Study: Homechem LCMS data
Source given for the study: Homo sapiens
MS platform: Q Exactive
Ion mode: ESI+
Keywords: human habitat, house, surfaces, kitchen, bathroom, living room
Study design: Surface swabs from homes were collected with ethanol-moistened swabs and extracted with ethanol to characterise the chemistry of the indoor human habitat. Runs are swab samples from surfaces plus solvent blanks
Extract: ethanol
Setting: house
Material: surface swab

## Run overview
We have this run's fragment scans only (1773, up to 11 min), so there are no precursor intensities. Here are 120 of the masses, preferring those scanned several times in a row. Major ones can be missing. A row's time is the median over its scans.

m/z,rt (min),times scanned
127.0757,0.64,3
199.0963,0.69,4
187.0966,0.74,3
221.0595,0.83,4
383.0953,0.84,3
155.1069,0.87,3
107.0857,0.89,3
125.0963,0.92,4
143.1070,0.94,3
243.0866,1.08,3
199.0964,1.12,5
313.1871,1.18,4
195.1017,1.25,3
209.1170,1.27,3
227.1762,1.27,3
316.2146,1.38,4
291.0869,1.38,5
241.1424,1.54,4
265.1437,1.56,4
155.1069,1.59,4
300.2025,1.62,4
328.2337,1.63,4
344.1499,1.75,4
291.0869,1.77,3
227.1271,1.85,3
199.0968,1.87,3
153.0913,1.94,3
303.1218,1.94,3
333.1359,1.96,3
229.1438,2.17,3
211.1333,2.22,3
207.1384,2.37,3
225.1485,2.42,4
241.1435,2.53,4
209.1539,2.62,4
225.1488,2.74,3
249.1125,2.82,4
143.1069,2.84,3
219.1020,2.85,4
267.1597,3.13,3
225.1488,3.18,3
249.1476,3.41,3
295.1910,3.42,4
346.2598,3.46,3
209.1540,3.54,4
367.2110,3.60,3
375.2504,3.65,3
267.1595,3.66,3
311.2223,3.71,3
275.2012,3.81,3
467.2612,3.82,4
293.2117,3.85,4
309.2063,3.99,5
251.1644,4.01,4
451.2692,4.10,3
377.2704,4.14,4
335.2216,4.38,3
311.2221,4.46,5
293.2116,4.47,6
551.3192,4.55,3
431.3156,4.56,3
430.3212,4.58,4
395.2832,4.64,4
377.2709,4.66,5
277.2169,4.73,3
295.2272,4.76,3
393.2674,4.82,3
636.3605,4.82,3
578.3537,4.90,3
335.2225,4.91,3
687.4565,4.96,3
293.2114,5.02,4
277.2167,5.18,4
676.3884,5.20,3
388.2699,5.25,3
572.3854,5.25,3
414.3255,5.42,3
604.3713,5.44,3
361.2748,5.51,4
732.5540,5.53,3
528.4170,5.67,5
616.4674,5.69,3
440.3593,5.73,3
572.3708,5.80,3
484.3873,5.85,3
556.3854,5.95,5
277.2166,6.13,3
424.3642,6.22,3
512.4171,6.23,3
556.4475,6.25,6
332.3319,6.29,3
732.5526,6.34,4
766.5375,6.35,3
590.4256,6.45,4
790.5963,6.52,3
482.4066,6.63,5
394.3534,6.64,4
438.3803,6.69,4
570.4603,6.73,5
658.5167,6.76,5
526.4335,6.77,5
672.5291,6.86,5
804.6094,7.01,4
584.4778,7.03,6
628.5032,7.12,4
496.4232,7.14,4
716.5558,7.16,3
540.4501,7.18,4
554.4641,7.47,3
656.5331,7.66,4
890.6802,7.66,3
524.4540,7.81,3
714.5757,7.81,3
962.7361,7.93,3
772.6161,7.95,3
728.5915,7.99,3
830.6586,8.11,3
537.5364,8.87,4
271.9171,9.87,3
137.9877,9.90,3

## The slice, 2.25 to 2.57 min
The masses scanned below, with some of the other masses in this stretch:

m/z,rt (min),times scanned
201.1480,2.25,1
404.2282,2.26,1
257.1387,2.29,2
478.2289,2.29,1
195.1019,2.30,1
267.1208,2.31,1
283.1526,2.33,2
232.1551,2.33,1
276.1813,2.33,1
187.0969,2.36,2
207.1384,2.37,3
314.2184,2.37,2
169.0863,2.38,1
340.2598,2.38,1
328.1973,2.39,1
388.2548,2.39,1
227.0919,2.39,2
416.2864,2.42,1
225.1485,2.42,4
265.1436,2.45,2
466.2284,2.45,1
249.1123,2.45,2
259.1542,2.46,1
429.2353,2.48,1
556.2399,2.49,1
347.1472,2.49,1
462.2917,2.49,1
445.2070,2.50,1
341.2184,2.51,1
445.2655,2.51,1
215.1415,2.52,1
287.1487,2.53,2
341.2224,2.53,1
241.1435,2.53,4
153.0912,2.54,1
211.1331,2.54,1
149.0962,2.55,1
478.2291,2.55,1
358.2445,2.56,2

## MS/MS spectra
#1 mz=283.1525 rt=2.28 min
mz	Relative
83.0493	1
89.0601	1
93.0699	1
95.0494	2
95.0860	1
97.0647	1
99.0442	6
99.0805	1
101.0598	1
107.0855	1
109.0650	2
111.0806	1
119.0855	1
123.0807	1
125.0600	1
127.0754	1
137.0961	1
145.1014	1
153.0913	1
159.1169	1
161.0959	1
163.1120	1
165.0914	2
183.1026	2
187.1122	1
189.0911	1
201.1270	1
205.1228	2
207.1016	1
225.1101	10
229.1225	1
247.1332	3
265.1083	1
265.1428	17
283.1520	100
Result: Best ion formula, uncertain: C13H24NaO5+. This scan alone may not settle the call. Confidence 0.84.
Assigned peaks:
283.1520: C13H24NaO5+ (precursor)
225.1101: C10H18NaO4+ loss of C3H6O
205.1228: C13H17O2+
187.1122: C13H15O+
183.1026: C10H15O3+
165.0914: C10H13O2+
163.1120: C11H15O+
161.0959: C11H13O+
159.1169: C12H15+
153.0913: C9H13O2+
145.1014: C11H13+
137.0961: C9H13O+
127.0754: C7H11O2+ loss of C6H13NaO3
125.0600: C7H9O2+
123.0807: C8H11O+
119.0855: C9H11+
111.0806: C7H11O+ loss of C6H13NaO4
109.0650: C7H9O+
107.0855: C8H11+
101.0598: C5H9O2+ loss of C8H15NaO3
99.0805: C6H11O+ loss of C7H13NaO4
99.0442: C5H7O2+ loss of C8H17NaO3
97.0647: C6H9O+ loss of C7H15NaO4
95.0860: C7H11+ loss of C6H13NaO5
95.0494: C6H7O+
93.0699: C7H9+
89.0601: C4H9O2+ loss of C9H15NaO3
83.0493: C5H7O+

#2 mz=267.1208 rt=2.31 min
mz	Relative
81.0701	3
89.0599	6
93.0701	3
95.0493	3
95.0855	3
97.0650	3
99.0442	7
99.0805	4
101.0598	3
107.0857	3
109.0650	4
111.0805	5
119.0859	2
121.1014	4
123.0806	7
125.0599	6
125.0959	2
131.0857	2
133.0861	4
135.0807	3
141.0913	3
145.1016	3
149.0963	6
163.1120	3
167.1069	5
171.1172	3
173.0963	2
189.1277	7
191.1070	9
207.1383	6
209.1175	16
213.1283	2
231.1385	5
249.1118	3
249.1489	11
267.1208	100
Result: C12H20NaO5+; most likely C12H20O5 as [M+Na]+. No structure assigned. Confidence 0.87.
Assigned peaks:
267.1208: C12H20NaO5+ (precursor)
209.1175: C12H17O3+
191.1070: C12H15O2+
173.0963: C12H13O+
167.1069: C10H15O2+ loss of C2H5NaO3
163.1120: C11H15O+
149.0963: C10H13O+
145.1016: C11H13+
141.0913: C8H13O2+ loss of C4H7NaO3
135.0807: C9H11O+
133.0861: C6H13O3+ loss of C6H7NaO2
131.0857: C10H11+
125.0959: C8H13O+ loss of C4H7NaO4
125.0599: C7H9O2+ loss of C5H11NaO3
123.0806: C8H11O+ loss of C4H9NaO4
121.1014: C9H13+ loss of C3H7NaO5
119.0859: C9H11+
111.0805: C7H11O+ loss of C5H9NaO4
109.0650: C7H9O+ loss of C5H11NaO4
107.0857: C8H11+ loss of C4H9NaO5
101.0598: C5H9O2+ loss of C7H11NaO3
99.0805: C6H11O+ loss of C6H9NaO4
99.0442: C5H7O2+ loss of C7H13NaO3
97.0650: C6H9O+ loss of C6H11NaO4
95.0855: C7H11+ loss of C5H9NaO5
95.0493: C6H7O+ loss of C6H13NaO4
93.0701: C7H9+ loss of C5H11NaO5
89.0599: C4H9O2+ loss of C8H11NaO3
81.0701: C6H9+ loss of C6H11NaO5

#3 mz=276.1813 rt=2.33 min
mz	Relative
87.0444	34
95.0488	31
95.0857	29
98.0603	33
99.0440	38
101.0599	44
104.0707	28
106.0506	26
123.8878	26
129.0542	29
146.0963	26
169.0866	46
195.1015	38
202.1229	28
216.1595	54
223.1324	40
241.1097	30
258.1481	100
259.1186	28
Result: C13H26NO5+; most likely C13H25NO5 as [M+H]+. No structure assigned. This scan alone may not settle the call. Confidence 0.85.
Assigned peaks:
223.1324: C13H19O3+ loss of 2 H2O + NH3
216.1595: C11H22NO3+ loss of C2H4O2
195.1015: C11H15O3+
146.0963: C10H12N+
129.0542: C6H9O3+ loss of C7H17NO2
106.0506: C3H8NO3+ loss of C10H18O2
104.0707: C4H10NO2+ loss of C9H16O3
101.0599: C5H9O2+ loss of C8H17NO3
99.0440: C5H7O2+ loss of C8H19NO3
98.0603: C5H8NO+ loss of C8H18O4
95.0857: C7H11+ loss of C6H15NO5
95.0488: C6H7O+
87.0444: C4H7O2+ loss of C9H19NO3

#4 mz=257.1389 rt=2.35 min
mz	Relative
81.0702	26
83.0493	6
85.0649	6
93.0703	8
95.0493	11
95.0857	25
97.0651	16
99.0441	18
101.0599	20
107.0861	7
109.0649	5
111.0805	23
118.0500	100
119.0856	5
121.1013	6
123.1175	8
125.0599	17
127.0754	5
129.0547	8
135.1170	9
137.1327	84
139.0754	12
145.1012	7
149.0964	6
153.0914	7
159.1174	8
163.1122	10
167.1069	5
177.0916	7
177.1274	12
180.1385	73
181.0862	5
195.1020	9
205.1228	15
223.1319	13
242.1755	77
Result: Best ion formula, uncertain: C13H21O5+. This scan alone may not settle the call.

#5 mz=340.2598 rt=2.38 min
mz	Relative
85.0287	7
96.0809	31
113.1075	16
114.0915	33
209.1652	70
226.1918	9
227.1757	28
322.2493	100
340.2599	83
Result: [M+H]+ of C18H33N3O3, probably O=C1CCCCCNC(=O)CCCCCNC(=O)CCCCCN1. Confidence 0.75. Class: Lactams.
Possible structures for C18H33N3O3 [M+H]+ (probability):
O=C1CCCCCNC(=O)CCCCCNC(=O)CCCCCN1 (0.75)
not listed (0.25)
Assigned peaks:
340.2599: C18H34N3O3+ (precursor)
322.2493: C18H32N3O2+ loss of H2O
227.1757: C12H23N2O2+ loss of C6H11NO
226.1918: C12H24N3O+ loss of C6H10O2
209.1652: C12H21N2O+ loss of C6H13NO2
114.0915: C6H12NO+
113.1075: C6H13N2+
96.0809: C6H10N+
85.0287: C4H5O2+

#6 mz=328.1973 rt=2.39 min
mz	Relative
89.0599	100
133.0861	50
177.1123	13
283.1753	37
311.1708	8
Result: [M+NH4]+ of C13H26O8, probably O=COCCOCCOCCOCCOCCOCCO. Confidence 0.73. Class: Carboxylic acids and derivatives.
Possible structures for C13H26O8 [M+NH4]+ (probability):
O=COCCOCCOCCOCCOCCOCCO (0.73)
not listed (0.27)
Assigned peaks:
311.1708: C13H27O8+ loss of NH3
283.1753: C12H27O7+ loss of CH3NO
177.1123: C8H17O4+ from *CCOCCOCCOCCO
133.0861: C6H13O3+ from *CCOCCOCCO
89.0599: C4H9O2+ from *CCOCCO

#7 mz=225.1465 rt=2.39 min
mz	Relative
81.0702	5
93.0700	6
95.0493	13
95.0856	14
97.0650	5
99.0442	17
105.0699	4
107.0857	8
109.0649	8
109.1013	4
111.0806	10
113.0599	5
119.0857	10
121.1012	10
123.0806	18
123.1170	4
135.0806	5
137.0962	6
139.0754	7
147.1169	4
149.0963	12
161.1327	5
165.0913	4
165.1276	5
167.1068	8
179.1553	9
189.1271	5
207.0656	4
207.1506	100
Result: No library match. No confident formula. By mass alone: 149.0963 C10H13O+.

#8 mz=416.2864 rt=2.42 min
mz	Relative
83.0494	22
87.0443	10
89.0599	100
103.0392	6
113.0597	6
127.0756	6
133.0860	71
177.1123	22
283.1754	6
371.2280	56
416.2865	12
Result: C18H42NO9+; most likely C18H38O9 as [M+NH4]+. No structure assigned. Confidence 0.82. Class: Organooxygen compounds.
Possible structures for C18H38O9 [M+NH4]+ (probability):
3,6,9,12,15,18,21,24-octaoxahexacosan-1-ol, CCOCCOCCOCCOCCOCCOCCOCCOCCO (0.41)
not listed (0.59)
Assigned peaks:
416.2865: C18H42NO9+ (precursor)
371.2280: C16H35O9+ loss of C2H7N
283.1754: C12H27O7+ loss of C6H15NO2
177.1123: C8H17O4+
133.0860: C6H13O3+
127.0756: C7H11O2+
113.0597: C6H9O2+
103.0392: C4H7O3+
89.0599: C4H9O2+
87.0443: C4H7O2+
83.0494: C5H7O+

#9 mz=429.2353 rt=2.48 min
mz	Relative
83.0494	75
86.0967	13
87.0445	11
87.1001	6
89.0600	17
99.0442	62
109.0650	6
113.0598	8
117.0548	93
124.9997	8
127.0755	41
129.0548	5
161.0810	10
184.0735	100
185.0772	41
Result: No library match. No confident formula. By mass alone: 161.0810 C7H13O4+, 127.0755 C7H11O2+, 117.0548 C5H9O3+, 113.0598 C6H9O2+, 109.0650 C7H9O+, 99.0442 C5H7O2+, 89.0600 C4H9O2+, 87.0445 C4H7O2+, 86.0967 C5H12N+, 83.0494 C5H7O+.

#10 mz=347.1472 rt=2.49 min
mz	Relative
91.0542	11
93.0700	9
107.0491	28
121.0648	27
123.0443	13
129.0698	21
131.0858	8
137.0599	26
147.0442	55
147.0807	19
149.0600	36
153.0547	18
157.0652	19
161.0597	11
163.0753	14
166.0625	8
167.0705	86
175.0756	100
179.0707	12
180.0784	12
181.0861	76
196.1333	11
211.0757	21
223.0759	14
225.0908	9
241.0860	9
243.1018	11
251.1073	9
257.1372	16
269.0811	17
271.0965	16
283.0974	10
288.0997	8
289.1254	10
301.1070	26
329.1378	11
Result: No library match. Tentative formulas, best first: C17H24NaO6+ 0.28. By mass alone: 153.0547 C8H9O3+, 131.0858 C10H11+, 129.0698 C10H9+, 123.0443 C7H7O2+, 121.0648 C8H9O+, 107.0491 C7H7O+, 93.0700 C7H9+, 91.0542 C7H7+.

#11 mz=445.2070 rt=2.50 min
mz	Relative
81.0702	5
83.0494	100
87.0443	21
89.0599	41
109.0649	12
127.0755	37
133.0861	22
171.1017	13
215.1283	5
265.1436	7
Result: C21H33O10+; most likely C21H32O10 as [M+H]+. No structure assigned. Confidence 0.86.
Assigned peaks:
265.1436: C15H21O4+ loss of C6H12O6
215.1283: C11H19O4+
171.1017: C9H15O3+
133.0861: C6H13O3+
127.0755: C7H11O2+
109.0649: C7H9O+
89.0599: C4H9O2+
87.0443: C4H7O2+
83.0494: C5H7O+
81.0702: C6H9+

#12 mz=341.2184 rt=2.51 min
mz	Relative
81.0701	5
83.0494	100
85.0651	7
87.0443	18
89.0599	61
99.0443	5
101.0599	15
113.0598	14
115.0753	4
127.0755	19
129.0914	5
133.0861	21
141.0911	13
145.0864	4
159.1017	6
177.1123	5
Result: C15H33O8+; most likely C15H32O8 as [M+H]+. No structure assigned. This scan alone may not settle the call. Confidence 0.76.
Possible structures for C15H32O8 [M+H]+ (probability):
COCCOCCOCCOCCOCCOCCOCCO (0.48)
not listed (0.52)
Assigned peaks:
177.1123: C8H17O4+ loss of C7H16O4
159.1017: C8H15O3+
145.0864: C7H13O3+
141.0911: C8H13O2+
133.0861: C6H13O3+
129.0914: C7H13O2+
127.0755: C7H11O2+
115.0753: C6H11O2+
113.0598: C6H9O2+
101.0599: C5H9O2+
99.0443: C5H7O2+
89.0599: C4H9O2+
87.0443: C4H7O2+
85.0651: C5H9O+
83.0494: C5H7O+
81.0701: C6H9+

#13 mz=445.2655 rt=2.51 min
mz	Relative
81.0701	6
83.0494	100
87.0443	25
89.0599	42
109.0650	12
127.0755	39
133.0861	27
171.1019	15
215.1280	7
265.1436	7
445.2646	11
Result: C19H41O11+; most likely C19H40O11 as [M+H]+. No structure assigned. Confidence 0.81.
Assigned peaks:
445.2646: C19H41O11+ (precursor)
215.1280: C11H19O4+
171.1019: C9H15O3+
133.0861: C6H13O3+
127.0755: C7H11O2+
109.0650: C7H9O+
89.0599: C4H9O2+
87.0443: C4H7O2+
83.0494: C5H7O+
81.0701: C6H9+

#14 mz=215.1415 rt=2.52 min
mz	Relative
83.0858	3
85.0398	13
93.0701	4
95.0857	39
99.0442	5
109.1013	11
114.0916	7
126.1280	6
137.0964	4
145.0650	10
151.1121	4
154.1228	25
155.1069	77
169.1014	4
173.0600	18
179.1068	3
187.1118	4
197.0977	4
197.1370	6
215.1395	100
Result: Best ion formula, uncertain: C10H19N2O3+. Confidence 0.83.
Assigned peaks:
215.1395: C10H19N2O3+ (precursor)
155.1069: C9H15O2+ loss of CH4N2O
154.1228: C9H16NO+ loss of CH3NO2
137.0964: C9H13O+ loss of CH6N2O2
126.1280: C8H16N+ loss of C2H3NO3
114.0916: C6H12NO+ loss of C4H7NO2
109.1013: C8H13+ loss of C2H6N2O3
99.0442: C5H7O2+ loss of C5H12N2O
95.0857: C7H11+ loss of C3H8N2O3
93.0701: C7H9+ loss of C3H10N2O3
85.0398: C3H5N2O+ loss of C7H14O2
83.0858: C6H11+ loss of C4H8N2O3

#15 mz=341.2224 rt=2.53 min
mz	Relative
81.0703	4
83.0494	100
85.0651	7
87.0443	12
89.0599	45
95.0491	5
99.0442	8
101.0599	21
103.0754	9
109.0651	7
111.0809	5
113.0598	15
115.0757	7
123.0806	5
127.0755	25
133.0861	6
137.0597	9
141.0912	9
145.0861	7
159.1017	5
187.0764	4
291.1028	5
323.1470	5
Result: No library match. Tentative formulas, best first: C21H29N2O2+ 0.20. By mass alone: 141.0912 C8H13O2+, 133.0861 C6H13O3+, 127.0755 C7H11O2+, 115.0757 C6H11O2+, 113.0598 C6H9O2+, 111.0809 C7H11O+, 109.0651 C7H9O+, 103.0754 C5H11O2+, 101.0599 C5H9O2+, 99.0442 C5H7O2+, 89.0599 C4H9O2+, 87.0443 C4H7O2+, 85.0651 C5H9O+, 83.0494 C5H7O+.

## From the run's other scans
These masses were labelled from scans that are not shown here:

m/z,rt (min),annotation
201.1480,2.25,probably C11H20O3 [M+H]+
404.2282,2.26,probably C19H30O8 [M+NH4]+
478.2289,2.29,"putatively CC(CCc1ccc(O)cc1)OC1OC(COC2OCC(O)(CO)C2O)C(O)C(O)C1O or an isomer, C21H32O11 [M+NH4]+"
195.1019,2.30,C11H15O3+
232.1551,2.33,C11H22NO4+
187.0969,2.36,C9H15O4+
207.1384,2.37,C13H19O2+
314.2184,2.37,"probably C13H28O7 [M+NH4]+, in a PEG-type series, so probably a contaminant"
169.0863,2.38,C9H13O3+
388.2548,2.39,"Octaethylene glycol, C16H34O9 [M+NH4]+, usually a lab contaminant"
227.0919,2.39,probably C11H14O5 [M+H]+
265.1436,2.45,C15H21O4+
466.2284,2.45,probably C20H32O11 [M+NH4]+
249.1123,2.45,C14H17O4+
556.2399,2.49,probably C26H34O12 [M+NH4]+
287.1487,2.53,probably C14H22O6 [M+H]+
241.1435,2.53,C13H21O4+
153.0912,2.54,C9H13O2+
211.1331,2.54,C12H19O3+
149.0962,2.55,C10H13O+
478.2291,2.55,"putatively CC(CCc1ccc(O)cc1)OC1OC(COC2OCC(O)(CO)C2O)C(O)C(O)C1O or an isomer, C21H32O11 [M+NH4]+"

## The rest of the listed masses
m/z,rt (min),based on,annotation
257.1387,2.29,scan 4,tentatively C13H21O5+
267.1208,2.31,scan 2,probably C12H20O5 [M+Na]+
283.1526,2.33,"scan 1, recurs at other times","tentatively C13H24NaO5+ (perhaps background, or a peak's tail)"
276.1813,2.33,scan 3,probably C13H25NO5 [M+H]+
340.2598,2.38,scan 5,"likely O=C1CCCCCNC(=O)CCCCCNC(=O)CCCCCN1, C18H33N3O3 [M+H]+, usually a lab contaminant"
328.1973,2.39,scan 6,"likely O=COCCOCCOCCOCCOCCOCCO, C13H26O8 [M+NH4]+, usually a lab contaminant"
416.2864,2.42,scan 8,probably C18H38O9 [M+NH4]+
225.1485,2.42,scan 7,unassigned
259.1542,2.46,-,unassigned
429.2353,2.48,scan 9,unassigned
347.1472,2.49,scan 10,unassigned
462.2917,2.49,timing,probably [M+NH4]+ of the molecule that gives 445.2655 (C19H40O11)
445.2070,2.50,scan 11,probably C21H32O10 [M+H]+
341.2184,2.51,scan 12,probably C15H32O8 [M+H]+
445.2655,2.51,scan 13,probably C19H40O11 [M+H]+
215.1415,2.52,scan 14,tentatively C10H19N2O3+
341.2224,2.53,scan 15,unassigned
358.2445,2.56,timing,probably [M+NH4]+ of the molecule that gives 341.2184 (C15H32O8)

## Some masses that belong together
- At 2.51 min, 2 masses probably come from one molecule, C15H32O8: 341.2184 [M+H]+ and 358.2445 [M+NH4]+.
- At 2.51 min, 2 masses probably come from one molecule, C19H40O11: 445.2655 [M+H]+ and 462.2917 [M+NH4]+.